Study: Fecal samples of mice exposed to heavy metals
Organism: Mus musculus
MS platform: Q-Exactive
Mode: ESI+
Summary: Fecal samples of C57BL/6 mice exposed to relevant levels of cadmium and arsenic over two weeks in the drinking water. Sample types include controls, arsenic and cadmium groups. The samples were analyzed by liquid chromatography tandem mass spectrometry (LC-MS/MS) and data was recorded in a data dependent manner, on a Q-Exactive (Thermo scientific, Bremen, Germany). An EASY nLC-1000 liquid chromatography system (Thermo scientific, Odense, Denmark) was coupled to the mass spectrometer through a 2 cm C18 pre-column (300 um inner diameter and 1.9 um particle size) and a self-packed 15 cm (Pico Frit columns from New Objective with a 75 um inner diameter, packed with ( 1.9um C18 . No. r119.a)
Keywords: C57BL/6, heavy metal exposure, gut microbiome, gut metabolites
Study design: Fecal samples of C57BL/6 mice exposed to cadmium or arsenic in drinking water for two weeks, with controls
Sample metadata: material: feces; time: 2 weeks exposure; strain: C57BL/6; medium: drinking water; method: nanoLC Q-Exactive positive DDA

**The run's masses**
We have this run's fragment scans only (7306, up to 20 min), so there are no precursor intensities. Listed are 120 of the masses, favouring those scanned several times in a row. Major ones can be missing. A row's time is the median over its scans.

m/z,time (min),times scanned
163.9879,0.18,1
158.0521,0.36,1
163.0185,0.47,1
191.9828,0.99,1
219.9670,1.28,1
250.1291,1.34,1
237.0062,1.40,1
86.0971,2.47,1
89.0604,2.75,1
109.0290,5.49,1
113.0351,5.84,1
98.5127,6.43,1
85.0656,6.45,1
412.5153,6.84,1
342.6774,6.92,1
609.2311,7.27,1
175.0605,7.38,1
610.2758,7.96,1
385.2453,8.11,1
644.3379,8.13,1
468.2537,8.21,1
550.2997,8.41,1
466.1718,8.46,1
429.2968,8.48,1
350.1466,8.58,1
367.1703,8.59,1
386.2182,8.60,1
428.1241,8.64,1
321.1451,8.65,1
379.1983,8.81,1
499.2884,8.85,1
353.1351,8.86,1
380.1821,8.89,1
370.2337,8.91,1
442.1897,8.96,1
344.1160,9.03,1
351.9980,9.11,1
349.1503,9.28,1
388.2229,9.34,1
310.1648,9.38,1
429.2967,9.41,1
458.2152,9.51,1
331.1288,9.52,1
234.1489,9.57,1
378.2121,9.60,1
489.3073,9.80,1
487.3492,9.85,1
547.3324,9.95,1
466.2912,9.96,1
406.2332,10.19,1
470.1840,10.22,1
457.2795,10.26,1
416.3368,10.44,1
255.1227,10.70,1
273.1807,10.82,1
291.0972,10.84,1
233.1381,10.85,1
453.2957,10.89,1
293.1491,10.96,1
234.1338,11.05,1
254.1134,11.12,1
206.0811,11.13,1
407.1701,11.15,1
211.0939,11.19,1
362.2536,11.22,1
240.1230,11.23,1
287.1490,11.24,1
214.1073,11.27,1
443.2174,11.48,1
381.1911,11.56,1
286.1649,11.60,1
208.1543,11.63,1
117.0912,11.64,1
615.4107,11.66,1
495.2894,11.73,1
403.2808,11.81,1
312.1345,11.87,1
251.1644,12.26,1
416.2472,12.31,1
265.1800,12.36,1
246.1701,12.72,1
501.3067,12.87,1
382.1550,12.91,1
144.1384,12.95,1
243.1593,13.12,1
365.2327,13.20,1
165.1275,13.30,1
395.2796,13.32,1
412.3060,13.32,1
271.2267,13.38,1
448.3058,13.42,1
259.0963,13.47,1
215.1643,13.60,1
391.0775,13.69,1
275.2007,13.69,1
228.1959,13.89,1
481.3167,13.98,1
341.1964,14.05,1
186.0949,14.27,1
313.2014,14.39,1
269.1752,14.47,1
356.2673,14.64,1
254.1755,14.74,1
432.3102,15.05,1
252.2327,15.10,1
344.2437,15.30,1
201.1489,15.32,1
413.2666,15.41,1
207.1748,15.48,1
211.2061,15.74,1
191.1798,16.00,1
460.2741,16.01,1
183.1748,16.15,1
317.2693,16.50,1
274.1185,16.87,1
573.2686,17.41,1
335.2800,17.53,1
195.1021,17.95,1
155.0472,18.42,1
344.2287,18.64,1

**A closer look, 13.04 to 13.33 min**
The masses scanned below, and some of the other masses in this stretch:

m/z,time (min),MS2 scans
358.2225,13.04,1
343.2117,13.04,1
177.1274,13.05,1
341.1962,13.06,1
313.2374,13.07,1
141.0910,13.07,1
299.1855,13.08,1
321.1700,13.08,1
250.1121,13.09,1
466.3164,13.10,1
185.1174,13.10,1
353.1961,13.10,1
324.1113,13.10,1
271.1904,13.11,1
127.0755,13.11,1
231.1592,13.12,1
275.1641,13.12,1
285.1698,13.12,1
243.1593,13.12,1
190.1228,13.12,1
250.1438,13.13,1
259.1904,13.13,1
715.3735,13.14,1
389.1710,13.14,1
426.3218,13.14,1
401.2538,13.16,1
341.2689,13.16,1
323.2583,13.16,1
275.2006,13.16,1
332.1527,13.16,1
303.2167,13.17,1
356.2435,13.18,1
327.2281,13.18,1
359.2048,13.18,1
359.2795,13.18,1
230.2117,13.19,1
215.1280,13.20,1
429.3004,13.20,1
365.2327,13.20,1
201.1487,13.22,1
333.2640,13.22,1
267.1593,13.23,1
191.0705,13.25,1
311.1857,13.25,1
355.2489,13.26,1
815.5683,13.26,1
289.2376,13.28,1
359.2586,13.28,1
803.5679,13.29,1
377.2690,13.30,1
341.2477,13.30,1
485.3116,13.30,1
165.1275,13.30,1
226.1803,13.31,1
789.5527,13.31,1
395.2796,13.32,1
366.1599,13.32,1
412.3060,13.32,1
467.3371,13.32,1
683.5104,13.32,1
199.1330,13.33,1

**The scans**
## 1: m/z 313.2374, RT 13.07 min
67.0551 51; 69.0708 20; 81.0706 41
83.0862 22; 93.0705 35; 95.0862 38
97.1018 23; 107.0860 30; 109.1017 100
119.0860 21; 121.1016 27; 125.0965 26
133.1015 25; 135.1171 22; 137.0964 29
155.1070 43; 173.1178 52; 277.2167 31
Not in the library, but it fragments like FA 18:2;O offset by +15.9949 = +O. 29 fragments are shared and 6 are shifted. Formula C18H32O4, [M+H]+. Probably an extra oxygen (hydroxylated or oxidized form); the site is not known. The scaffold is a hypothesis.
Assigned peaks:
- 67.0551: C5H7+
- 69.0708: C5H9+
- 81.0706: C6H9+
- 83.0862: C6H11+
- 93.0705: C7H9+
- 95.0862: C7H11+
- 97.1018: C7H13+
- 107.0860: C8H11+
- 109.1017: C8H13+
- 119.0860: C9H11+
- 121.1016: C9H13+
- 125.0965: C8H13O+
- 133.1015: C10H13+
- 135.1171: C10H15+
- 137.0964: C9H13O+
- 155.1070: C9H15O2+
- 277.2167: C18H29O2+ (loss of 2 H2O)

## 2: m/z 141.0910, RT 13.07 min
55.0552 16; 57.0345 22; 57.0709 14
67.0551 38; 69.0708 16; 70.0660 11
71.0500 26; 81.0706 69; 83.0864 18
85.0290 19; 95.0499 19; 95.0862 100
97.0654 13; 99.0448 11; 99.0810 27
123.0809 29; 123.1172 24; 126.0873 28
Mass differences fit H2O to 123.0809, C2H2O to 99.0810, CH2O2 to 95.0862, C2H4O2 to 81.0706. Fragments with one fitting formula: 99.0810 C6H11O+, 99.0448 C5H7O2+, 97.0654 C6H9O+, 95.0862 C7H11+, 95.0499 C6H7O+, 85.0290 C4H5O2+, 83.0864 C6H11+, 81.0706 C6H9+, 71.0500 C4H7O+, 70.0660 C4H8N+, 69.0708 C5H9+, 67.0551 C5H7+, 57.0709 C4H9+, 57.0345 C3H5O+, 55.0552 C4H7+.

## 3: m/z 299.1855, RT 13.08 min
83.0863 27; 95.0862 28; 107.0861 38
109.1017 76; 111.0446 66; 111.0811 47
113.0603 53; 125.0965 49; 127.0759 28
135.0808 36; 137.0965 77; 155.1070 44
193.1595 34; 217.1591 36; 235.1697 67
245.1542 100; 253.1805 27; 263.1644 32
Composition C16H27O5+; not identified further.
Assigned peaks:
- 83.0863: C6H11+
- 95.0862: C7H11+
- 107.0861: C8H11+
- 109.1017: C8H13+
- 111.0446: C6H7O2+
- 111.0811: C7H11O+
- 113.0603: C6H9O2+
- 125.0965: C8H13O+
- 127.0759: C7H11O2+
- 135.0808: C9H11O+
- 137.0965: C9H13O+
- 155.1070: C9H15O2+
- 193.1595: C13H21O+
- 217.1591: C15H21O+
- 235.1697: C15H23O2+ (loss of CH2O2 + H2O)
- 245.1542: C16H21O2+ (loss of 3 H2O)
- 253.1805: C15H25O3+ (loss of CH2O2)
- 263.1644: C16H23O3+ (loss of 2 H2O)

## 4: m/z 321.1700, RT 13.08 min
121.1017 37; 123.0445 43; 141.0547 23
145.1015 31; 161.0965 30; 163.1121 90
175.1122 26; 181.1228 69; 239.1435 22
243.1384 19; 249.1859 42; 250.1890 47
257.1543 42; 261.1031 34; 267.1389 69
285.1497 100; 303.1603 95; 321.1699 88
Ion C18H25O5+, likely [M+H]+ of C18H24O5; structure open.
Ranked candidates for C18H24O5 [M+H]+:
- CC12CCC3C(CCC4(O)C(O)C(=O)C=CC34O)C1CCC2=O (0.04)
- Tricycloalternarene L, CC(CCC(=O)O)C1=CCC2(C)OC3=C(CC12)C(=O)CCC3O (0.03)
- Tricycloalternarene a, CC(CCC(=O)O)C1=CCC2(C)OC3=C(CC12)C(=O)C(O)CC3 (0.03)
- none of these (0.90)
Assigned peaks:
- 121.1017: C9H13+
- 123.0445: C7H7O2+
- 141.0547: C7H9O3+
- 145.1015: C11H13+
- 161.0965: C11H13O+
- 163.1121: C11H15O+
- 175.1122: C12H15O+
- 181.1228: C11H17O2+
- 239.1435: C17H19O+
- 243.1384: C16H19O2+ (loss of C2H6O3)
- 249.1859: C16H25O2+ (loss of C2O3)
- 257.1543: C17H21O2+ (loss of CH2O2 + H2O)
- 267.1389: C18H19O2+ (loss of 3 H2O)
- 285.1497: C18H21O3+ (loss of 2 H2O)
- 303.1603: C18H23O4+ (loss of H2O)
- 321.1699: C18H25O5+ (precursor)

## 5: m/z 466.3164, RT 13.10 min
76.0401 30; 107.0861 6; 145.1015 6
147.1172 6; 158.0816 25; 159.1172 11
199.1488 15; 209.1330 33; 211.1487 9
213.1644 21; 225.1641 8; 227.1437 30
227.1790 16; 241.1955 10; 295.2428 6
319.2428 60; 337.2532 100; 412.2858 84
Putatively glycocholic acid (C26H43NO6, [M+H]+): CC(CCC(=O)NCC(=O)O)C1CCC2C3C(O)CC4CC(O)CCC4(C)C3CC(O)C12C.
Assigned peaks:
- 76.0401: C2H6NO2+
- 107.0861: C8H11+
- 145.1015: C11H13+
- 147.1172: C11H15+
- 158.0816: C7H12NO3+ (*C(C)CCC(=O)NCC(=O)O)
- 159.1172: C12H15+
- 199.1488: C15H19+
- 209.1330: C16H17+
- 211.1487: C16H19+
- 213.1644: C16H21+
- 225.1641: C17H21+
- 227.1437: C16H19O+
- 227.1790: C17H23+
- 241.1955: C18H25+
- 319.2428: C24H31+
- 337.2532: C24H33O+
- 412.2858: C26H38NO3+ (loss of 3 H2O)

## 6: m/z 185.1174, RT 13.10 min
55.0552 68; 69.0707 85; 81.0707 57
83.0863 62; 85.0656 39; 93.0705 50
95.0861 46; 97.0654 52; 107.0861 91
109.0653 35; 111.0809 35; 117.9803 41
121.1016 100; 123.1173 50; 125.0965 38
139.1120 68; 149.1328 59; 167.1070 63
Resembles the [M+H-H2O]+ spectrum of FA 13:1;O2 (m/z 227.1642); the precursor differs by -C3H6. 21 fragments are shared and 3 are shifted. Ion formula C10H17O3+. Treat the relationship as a lead only.
Assigned peaks:
- 55.0552: C4H7+
- 69.0707: C5H9+
- 81.0707: C6H9+
- 83.0863: C6H11+
- 85.0656: C5H9O+
- 93.0705: C7H9+ (loss of C3H8O3)
- 95.0861: C7H11+ (loss of C3H6O3)
- 97.0654: C6H9O+ (loss of C4H8O2)
- 107.0861: C8H11+ (loss of C2H6O3)
- 111.0809: C7H11O+ (loss of C3H6O2)
- 121.1016: C9H13+ (loss of CH2O2 + H2O)
- 123.1173: C9H15+ (loss of CH2O3)
- 125.0965: C8H13O+ (loss of C2H4O2)
- 139.1120: C9H15O+ (loss of CH2O2)

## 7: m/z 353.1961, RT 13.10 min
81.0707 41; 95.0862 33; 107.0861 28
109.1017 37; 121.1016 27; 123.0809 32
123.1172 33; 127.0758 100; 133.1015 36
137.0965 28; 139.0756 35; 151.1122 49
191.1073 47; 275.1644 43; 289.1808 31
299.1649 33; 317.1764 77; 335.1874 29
Ion formula probably C17H30NaO6+. Another ion of the same compound would help confirm this.
Assigned peaks:
- 81.0707: C6H9+
- 95.0862: C7H11+
- 107.0861: C8H11+
- 109.1017: C8H13+
- 121.1016: C9H13+
- 123.0809: C8H11O+
- 123.1172: C9H15+
- 127.0758: C7H11O2+
- 133.1015: C10H13+
- 137.0965: C9H13O+
- 139.0756: C8H11O2+
- 151.1122: C10H15O+
- 191.1073: C12H15O2+

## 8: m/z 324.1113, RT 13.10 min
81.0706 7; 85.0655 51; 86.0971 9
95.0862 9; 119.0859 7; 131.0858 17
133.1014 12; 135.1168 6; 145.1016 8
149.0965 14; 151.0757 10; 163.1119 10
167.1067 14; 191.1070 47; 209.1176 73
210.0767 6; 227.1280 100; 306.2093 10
Fragments with one fitting formula: 145.1016 C11H13+, 135.1168 C10H15+, 133.1014 C10H13+, 131.0858 C10H11+, 119.0859 C9H11+, 95.0862 C7H11+, 86.0971 C5H12N+, 85.0655 C5H9O+, 81.0706 C6H9+. Formula candidates: C15H19ClN3O3+, score 0.21.

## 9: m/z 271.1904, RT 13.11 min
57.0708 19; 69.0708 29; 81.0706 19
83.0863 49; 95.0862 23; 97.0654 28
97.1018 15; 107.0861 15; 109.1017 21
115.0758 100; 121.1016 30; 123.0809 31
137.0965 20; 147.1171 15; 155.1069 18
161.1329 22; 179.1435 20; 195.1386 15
Ion C15H27O4+, likely [M+H]+ of C15H26O4; structure open.
Assigned peaks:
- 57.0708: C4H9+
- 69.0708: C5H9+
- 81.0706: C6H9+
- 83.0863: C6H11+
- 95.0862: C7H11+
- 97.0654: C6H9O+
- 97.1018: C7H13+
- 107.0861: C8H11+
- 109.1017: C8H13+
- 115.0758: C6H11O2+
- 121.1016: C9H13+
- 123.0809: C8H11O+
- 137.0965: C9H13O+
- 147.1171: C11H15+
- 155.1069: C9H15O2+
- 161.1329: C12H17+
- 179.1435: C12H19O+ (loss of C3H8O3)
- 195.1386: C12H19O2+ (loss of C3H8O2)

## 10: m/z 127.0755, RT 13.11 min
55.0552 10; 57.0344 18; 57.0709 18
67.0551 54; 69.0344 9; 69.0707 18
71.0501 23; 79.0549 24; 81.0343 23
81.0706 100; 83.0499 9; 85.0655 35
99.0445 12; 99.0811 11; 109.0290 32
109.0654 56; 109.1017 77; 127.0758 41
Ion C7H11O2+, likely [M+H]+ of C7H10O2; structure open.
Assigned peaks:
- 55.0552: C4H7+ (loss of C3H4O2)
- 57.0344: C3H5O+ (loss of C4H6O)
- 57.0709: C4H9+ (loss of C3H2O2)
- 67.0551: C5H7+ (loss of C2H4O2)
- 69.0344: C4H5O+ (loss of C3H6O)
- 69.0707: C5H9+ (loss of C2H2O2)
- 71.0501: C4H7O+ (loss of C3H4O)
- 79.0549: C6H7+ (loss of CH4O2)
- 81.0343: C5H5O+ (loss of C2H6O)
- 81.0706: C6H9+ (loss of CH2O2)
- 83.0499: C5H7O+ (loss of C2H4O)
- 85.0655: C5H9O+ (loss of C2H2O)
- 99.0445: C5H7O2+ (loss of C2H4)
- 99.0811: C6H11O+ (loss of CO)
- 109.0654: C7H9O+ (loss of H2O)
- 127.0758: C7H11O2+ (precursor)

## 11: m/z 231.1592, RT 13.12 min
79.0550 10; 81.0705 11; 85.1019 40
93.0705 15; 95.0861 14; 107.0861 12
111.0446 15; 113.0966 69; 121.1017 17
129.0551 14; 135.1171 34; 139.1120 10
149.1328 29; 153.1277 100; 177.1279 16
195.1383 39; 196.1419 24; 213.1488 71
Ion C12H23O4+, likely [M+H]+ of C12H22O4; structure open.
Assigned peaks:
- 79.0550: C6H7+
- 81.0705: C6H9+
- 85.1019: C6H13+
- 93.0705: C7H9+
- 95.0861: C7H11+
- 107.0861: C8H11+
- 111.0446: C6H7O2+
- 113.0966: C7H13O+
- 121.1017: C9H13+
- 129.0551: C6H9O3+
- 135.1171: C10H15+
- 139.1120: C9H15O+ (loss of C3H8O3)
- 149.1328: C11H17+
- 153.1277: C10H17O+ (loss of C2H6O3)
- 177.1279: C12H17O+ (loss of 3 H2O)
- 195.1383: C12H19O2+ (loss of 2 H2O)
- 213.1488: C12H21O3+ (loss of H2O)

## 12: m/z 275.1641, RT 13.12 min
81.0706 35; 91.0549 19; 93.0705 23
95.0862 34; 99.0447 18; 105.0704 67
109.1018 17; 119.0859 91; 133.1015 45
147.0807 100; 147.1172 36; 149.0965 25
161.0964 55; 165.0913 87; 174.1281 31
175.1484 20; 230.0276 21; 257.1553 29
Composition C17H23O3+; not identified further.
Assigned peaks:
- 81.0706: C6H9+
- 91.0549: C7H7+
- 93.0705: C7H9+
- 95.0862: C7H11+
- 99.0447: C5H7O2+
- 105.0704: C8H9+
- 109.1018: C8H13+
- 119.0859: C9H11+
- 133.1015: C10H13+
- 147.0807: C10H11O+
- 147.1172: C11H15+
- 149.0965: C10H13O+
- 161.0964: C11H13O+
- 165.0913: C10H13O2+
- 175.1484: C13H19+
- 257.1553: C17H21O2+ (loss of H2O)

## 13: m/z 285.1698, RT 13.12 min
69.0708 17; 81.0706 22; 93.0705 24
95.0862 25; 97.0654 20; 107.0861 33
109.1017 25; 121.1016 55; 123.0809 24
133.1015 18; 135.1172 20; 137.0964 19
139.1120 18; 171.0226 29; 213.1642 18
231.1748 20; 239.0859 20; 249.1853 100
Ion formula probably C15H25O5+.
Assigned peaks:
- 69.0708: C5H9+
- 81.0706: C6H9+
- 93.0705: C7H9+
- 95.0862: C7H11+
- 97.0654: C6H9O+
- 107.0861: C8H11+
- 109.1017: C8H13+
- 121.1016: C9H13+
- 123.0809: C8H11O+
- 133.1015: C10H13+
- 135.1172: C10H15+
- 137.0964: C9H13O+
- 139.1120: C9H15O+

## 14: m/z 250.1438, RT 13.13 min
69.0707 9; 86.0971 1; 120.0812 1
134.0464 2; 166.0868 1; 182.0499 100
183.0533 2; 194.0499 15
Composition C14H20NO3+; not identified further. A better scan would help confirm this. Some main peaks are unassigned, so the spectrum may be mixed.

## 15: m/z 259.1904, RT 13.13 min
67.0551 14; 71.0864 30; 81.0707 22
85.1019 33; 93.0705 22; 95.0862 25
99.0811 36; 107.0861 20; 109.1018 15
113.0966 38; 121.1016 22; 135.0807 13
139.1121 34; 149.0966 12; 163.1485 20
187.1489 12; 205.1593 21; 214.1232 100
Composition C14H27O4+; not identified further.
Assigned peaks:
- 67.0551: C5H7+
- 71.0864: C5H11+
- 81.0707: C6H9+
- 85.1019: C6H13+
- 93.0705: C7H9+
- 95.0862: C7H11+
- 99.0811: C6H11O+
- 107.0861: C8H11+
- 109.1018: C8H13+
- 113.0966: C7H13O+
- 121.1016: C9H13+
- 135.0807: C9H11O+
- 139.1121: C9H15O+
- 163.1485: C12H19+
- 187.1489: C14H19+
- 205.1593: C14H21O+ (loss of 3 H2O)

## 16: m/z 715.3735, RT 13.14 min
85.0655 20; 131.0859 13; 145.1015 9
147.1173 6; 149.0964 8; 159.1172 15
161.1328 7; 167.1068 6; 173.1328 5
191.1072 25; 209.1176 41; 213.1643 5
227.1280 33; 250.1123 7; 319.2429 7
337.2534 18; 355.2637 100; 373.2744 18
Fragments with one fitting formula: 173.1328 C13H17+, 161.1328 C12H17+, 159.1172 C12H15+, 147.1173 C11H15+, 145.1015 C11H13+, 131.0859 C10H11+, 85.0655 C5H9O+. Formula candidates: C32H59O17+, score 0.28.

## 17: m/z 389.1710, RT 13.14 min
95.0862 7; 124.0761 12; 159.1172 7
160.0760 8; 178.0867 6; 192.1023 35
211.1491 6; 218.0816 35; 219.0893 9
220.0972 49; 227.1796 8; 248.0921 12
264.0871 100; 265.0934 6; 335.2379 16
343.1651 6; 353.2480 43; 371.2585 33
Ion C20H25N2O6+, likely [M+H]+ of C20H24N2O6; structure open.
Assigned peaks:
- 95.0862: C7H11+
- 124.0761: C7H10NO+
- 159.1172: C12H15+
- 160.0760: C10H10NO+
- 178.0867: C10H12NO2+
- 192.1023: C11H14NO2+
- 211.1491: C16H19+
- 218.0816: C12H12NO3+
- 220.0972: C12H14NO3+
- 227.1796: C17H23+
- 248.0921: C13H14NO4+
- 264.0871: C13H14NO5+
- 343.1651: C19H23N2O4+ (loss of CH2O2)

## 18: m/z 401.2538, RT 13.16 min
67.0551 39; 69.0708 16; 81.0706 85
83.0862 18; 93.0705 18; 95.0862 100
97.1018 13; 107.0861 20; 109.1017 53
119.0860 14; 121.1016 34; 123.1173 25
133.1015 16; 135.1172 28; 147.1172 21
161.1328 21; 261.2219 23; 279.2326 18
Ion C21H37O7+, likely [M+H]+ of C21H36O7; structure open.
Assigned peaks:
- 67.0551: C5H7+
- 69.0708: C5H9+
- 81.0706: C6H9+
- 83.0862: C6H11+
- 93.0705: C7H9+
- 95.0862: C7H11+
- 97.1018: C7H13+
- 107.0861: C8H11+
- 109.1017: C8H13+
- 119.0860: C9H11+
- 121.1016: C9H13+
- 123.1173: C9H15+
- 133.1015: C10H13+
- 135.1172: C10H15+
- 147.1172: C11H15+
- 161.1328: C12H17+
- 261.2219: C18H29O+
- 279.2326: C18H31O2+

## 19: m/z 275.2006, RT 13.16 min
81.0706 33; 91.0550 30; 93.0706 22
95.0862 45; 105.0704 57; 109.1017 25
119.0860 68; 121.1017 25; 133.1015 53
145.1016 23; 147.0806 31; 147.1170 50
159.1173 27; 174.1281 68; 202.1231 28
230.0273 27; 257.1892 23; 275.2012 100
Composition C18H27O2+; not identified further.
Assigned peaks:
- 81.0706: C6H9+
- 91.0550: C7H7+
- 93.0706: C7H9+
- 95.0862: C7H11+
- 105.0704: C8H9+
- 109.1017: C8H13+
- 119.0860: C9H11+
- 121.1017: C9H13+
- 133.1015: C10H13+
- 145.1016: C11H13+
- 147.0806: C10H11O+
- 147.1170: C11H15+
- 159.1173: C12H15+
- 275.2012: C18H27O2+ (precursor)

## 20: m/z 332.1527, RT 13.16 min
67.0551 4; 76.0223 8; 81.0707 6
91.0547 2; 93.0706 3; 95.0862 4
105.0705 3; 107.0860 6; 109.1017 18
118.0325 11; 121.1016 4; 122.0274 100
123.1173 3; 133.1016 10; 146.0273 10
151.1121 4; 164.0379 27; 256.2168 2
Ion C15H26NO5S+, likely [M+H]+ of C15H25NO5S; structure open.
Assigned peaks:
- 67.0551: C5H7+
- 76.0223: C2H6NS+
- 81.0707: C6H9+
- 107.0860: C8H11+
- 109.1017: C8H13+
- 118.0325: C4H8NOS+
- 121.1016: C9H13+
- 122.0274: C3H8NO2S+
- 133.1016: C10H13+
- 146.0273: C5H8NO2S+
- 164.0379: C5H10NO3S+

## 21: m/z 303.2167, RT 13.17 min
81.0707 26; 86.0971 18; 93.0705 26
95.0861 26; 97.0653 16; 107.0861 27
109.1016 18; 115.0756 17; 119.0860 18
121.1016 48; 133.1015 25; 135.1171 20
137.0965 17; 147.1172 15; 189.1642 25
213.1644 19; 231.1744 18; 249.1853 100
Mass differences fit 3 H2O to 249.1853. Fragments with one fitting formula: 109.1016 C8H13+, 95.0861 C7H11+, 93.0705 C7H9+, 86.0971 C5H12N+, 81.0707 C6H9+.

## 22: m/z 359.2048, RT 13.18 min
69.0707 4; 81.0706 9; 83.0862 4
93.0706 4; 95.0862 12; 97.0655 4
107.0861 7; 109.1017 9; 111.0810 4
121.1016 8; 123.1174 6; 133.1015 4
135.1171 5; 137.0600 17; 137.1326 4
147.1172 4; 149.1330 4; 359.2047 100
Tentatively Salirasib, CC(C)=CCCC(C)=CCCC(C)=CCSc1ccccc1C(=O)O (C22H30O2S, [M+H]+). Class: Prenol lipids.
Ranked candidates for C22H30O2S [M+H]+:
- Salirasib, CC(C)=CCCC(C)=CCCC(C)=CCSc1ccccc1C(=O)O (0.58)
- CC(C)=CCCC(C)=CCCC(C)=CCSc1ccc(C(=O)O)cc1 (0.03)
- none of these (0.39)
Assigned peaks:
- 69.0707: C5H9+
- 81.0706: C6H9+
- 83.0862: C6H11+
- 93.0706: C7H9+
- 95.0862: C7H11+
- 97.0655: C6H9O+
- 107.0861: C8H11+
- 109.1017: C8H13+
- 111.0810: C7H11O+
- 121.1016: C9H13+
- 123.1174: C9H15+
- 133.1015: C10H13+
- 135.1171: C10H15+
- 137.0600: C8H9O2+
- 137.1326: C10H17+
- 147.1172: C11H15+
- 149.1330: C11H17+
- 359.2047: C22H31O2S+ (precursor)

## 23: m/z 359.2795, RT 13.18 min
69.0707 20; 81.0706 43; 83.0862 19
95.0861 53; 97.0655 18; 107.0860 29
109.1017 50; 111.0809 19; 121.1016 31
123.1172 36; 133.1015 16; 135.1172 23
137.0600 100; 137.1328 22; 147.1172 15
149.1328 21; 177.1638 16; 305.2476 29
Ion C20H39O5+, likely [M+H]+ of C20H38O5; structure open.
Assigned peaks:
- 69.0707: C5H9+
- 81.0706: C6H9+
- 83.0862: C6H11+
- 95.0861: C7H11+
- 97.0655: C6H9O+
- 107.0860: C8H11+
- 109.1017: C8H13+
- 111.0809: C7H11O+
- 121.1016: C9H13+
- 123.1172: C9H15+
- 133.1015: C10H13+
- 135.1172: C10H15+
- 137.0600: C8H9O2+
- 137.1328: C10H17+
- 147.1172: C11H15+
- 149.1328: C11H17+
- 177.1638: C13H21+
- 305.2476: C20H33O2+ (loss of 3 H2O)

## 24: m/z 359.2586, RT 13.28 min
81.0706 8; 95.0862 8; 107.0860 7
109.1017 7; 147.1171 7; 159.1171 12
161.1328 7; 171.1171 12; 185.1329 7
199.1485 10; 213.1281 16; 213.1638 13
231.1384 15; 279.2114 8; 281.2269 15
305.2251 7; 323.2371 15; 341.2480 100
Ion C23H35O3+, likely [M+H-2H2O]+ of C23H38O5; structure open.
Ranked candidates for C23H38O5 [M+H-2H2O]+:
- Norcholic acid, CC(CC(=O)O)C1CCC2C3C(O)CC4CC(O)CCC4(C)C3CC(O)C12C (0.28)
- Noravicholic acid, CC(CC(=O)O)C1C(O)CC2C3C(O)CC4CC(O)CCC4(C)C3CCC21C (0.09)
- none of these (0.63)
Assigned peaks:
- 81.0706: C6H9+
- 95.0862: C7H11+
- 107.0860: C8H11+
- 109.1017: C8H13+
- 147.1171: C11H15+
- 159.1171: C12H15+
- 161.1328: C12H17+
- 171.1171: C13H15+
- 185.1329: C14H17+
- 199.1485: C15H19+
- 213.1281: C15H17O+
- 213.1638: C16H21+
- 231.1384: C15H19O2+
- 279.2114: C21H27+
- 281.2269: C21H29+ (loss of C2H6O3)
- 323.2371: C23H31O+ (loss of 2 H2O)
- 341.2480: C23H33O2+ (loss of H2O)

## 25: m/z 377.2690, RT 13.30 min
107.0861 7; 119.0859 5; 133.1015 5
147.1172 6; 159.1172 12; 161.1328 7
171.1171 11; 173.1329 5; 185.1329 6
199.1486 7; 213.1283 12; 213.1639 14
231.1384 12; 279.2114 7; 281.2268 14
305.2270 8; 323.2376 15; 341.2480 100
Elutes with scan 24, and together they fit one molecule, C23H38O5, as [M+H-2H2O]+ there and [M+H-H2O]+ here. C23H38O5, [M+H-H2O]+, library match (level 2). SMILES CC(CC(=O)O)C1CCC2C3C(O)CC4CC(O)CCC4(C)C3CC(O)C12C.
Assigned peaks:
- 107.0861: C8H11+
- 119.0859: C9H11+
- 133.1015: C10H13+
- 147.1172: C11H15+
- 159.1172: C12H15+
- 161.1328: C12H17+
- 171.1171: C13H15+
- 173.1329: C13H17+
- 185.1329: C14H17+
- 199.1486: C15H19+
- 213.1639: C16H21+
- 231.1384: C15H19O2+
- 279.2114: C21H27+
- 281.2268: C21H29+
- 305.2270: C23H29+
- 323.2376: C23H31O+ (loss of 3 H2O)
- 341.2480: C23H33O2+ (loss of 2 H2O)

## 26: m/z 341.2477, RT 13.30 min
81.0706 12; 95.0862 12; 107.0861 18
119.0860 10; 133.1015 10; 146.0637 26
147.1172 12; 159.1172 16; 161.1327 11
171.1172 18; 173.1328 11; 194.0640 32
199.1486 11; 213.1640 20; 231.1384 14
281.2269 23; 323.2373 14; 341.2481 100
Composition C23H33O2+; not identified further.
Assigned peaks:
- 81.0706: C6H9+
- 95.0862: C7H11+
- 107.0861: C8H11+
- 119.0860: C9H11+
- 133.1015: C10H13+
- 147.1172: C11H15+
- 159.1172: C12H15+
- 161.1327: C12H17+
- 171.1172: C13H15+
- 173.1328: C13H17+
- 199.1486: C15H19+
- 213.1640: C16H21+
- 231.1384: C15H19O2+
- 281.2269: C21H29+ (loss of C2H4O2)
- 323.2373: C23H31O+ (loss of H2O)
- 341.2481: C23H33O2+ (precursor)

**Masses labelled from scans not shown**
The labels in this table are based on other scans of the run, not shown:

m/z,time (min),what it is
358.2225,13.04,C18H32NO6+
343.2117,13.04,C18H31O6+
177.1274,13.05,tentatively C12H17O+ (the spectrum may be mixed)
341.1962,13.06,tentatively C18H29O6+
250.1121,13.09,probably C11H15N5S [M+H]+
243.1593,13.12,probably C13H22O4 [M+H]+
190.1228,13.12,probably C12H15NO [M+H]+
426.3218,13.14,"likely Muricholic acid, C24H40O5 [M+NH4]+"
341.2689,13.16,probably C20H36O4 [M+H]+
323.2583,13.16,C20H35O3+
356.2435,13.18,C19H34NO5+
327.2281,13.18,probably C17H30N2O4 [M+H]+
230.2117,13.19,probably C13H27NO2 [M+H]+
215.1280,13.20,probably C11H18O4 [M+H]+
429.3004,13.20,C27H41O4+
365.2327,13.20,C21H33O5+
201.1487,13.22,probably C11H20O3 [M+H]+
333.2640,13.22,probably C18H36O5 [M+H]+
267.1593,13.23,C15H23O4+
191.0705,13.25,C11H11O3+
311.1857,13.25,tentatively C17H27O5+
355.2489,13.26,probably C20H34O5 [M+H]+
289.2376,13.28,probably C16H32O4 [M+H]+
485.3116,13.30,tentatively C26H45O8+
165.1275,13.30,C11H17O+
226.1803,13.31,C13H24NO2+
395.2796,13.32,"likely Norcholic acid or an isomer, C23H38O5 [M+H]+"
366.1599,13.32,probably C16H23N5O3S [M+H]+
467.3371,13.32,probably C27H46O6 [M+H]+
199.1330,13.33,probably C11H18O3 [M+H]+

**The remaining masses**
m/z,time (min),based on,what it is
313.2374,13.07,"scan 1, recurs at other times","probably C18H32O4 [M+H]+ (perhaps background, or a peak's tail)"
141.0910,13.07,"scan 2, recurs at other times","not assigned (perhaps background, or a peak's tail)"
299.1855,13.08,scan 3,C16H27O5+
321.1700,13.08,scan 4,probably C18H24O5 [M+H]+
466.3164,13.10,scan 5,"putatively glycocholic acid, C26H43NO6 [M+H]+"
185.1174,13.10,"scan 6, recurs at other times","C10H17O3+ (perhaps background, or a peak's tail)"
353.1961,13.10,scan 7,tentatively C17H30NaO6+
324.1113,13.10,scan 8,not assigned
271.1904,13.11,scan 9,probably C15H26O4 [M+H]+
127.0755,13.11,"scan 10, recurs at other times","probably C7H10O2 [M+H]+ (perhaps background, or a peak's tail)"
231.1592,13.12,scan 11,probably C12H22O4 [M+H]+
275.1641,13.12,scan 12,C17H23O3+
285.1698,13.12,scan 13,tentatively C15H25O5+
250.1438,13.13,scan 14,probably C14H20NO3+ (the spectrum may be mixed)
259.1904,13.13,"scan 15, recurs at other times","C14H27O4+ (perhaps background, or a peak's tail)"
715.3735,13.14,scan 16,not assigned
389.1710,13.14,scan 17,probably C20H24N2O6 [M+H]+
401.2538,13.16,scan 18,probably C21H36O7 [M+H]+
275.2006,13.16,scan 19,C18H27O2+
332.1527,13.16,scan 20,probably C15H25NO5S [M+H]+
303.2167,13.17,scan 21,not assigned
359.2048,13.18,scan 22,"tentatively Salirasib, C22H30O2S [M+H]+"
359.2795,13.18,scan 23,probably C20H38O5 [M+H]+
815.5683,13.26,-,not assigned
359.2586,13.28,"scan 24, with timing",probably [M+H-2H2O]+ of the molecule that gives 395.2796 (likely Norcholic acid or an isomer)
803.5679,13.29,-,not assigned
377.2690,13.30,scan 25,"putatively CC(CC(=O)O)C1CCC2C3C(O)CC4CC(O)CCC4(C)C3CC(O)C12C, C23H38O5 [M+H-H2O]+"
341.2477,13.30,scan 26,C23H33O2+
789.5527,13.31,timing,probably [2M+H]+ of the molecule that gives 395.2796 (likely Norcholic acid or an isomer)
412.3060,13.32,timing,probably [M+NH4]+ of the molecule that gives 395.2796 (likely Norcholic acid or an isomer)
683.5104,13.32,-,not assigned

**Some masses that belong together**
- At 13.32 min, 4 masses probably come from one molecule, likely Norcholic acid or an isomer (C23H38O5): 395.2796 [M+H]+, 412.3060 [M+NH4]+, 359.2586 [M+H-2H2O]+ and 789.5527 [2M+H]+.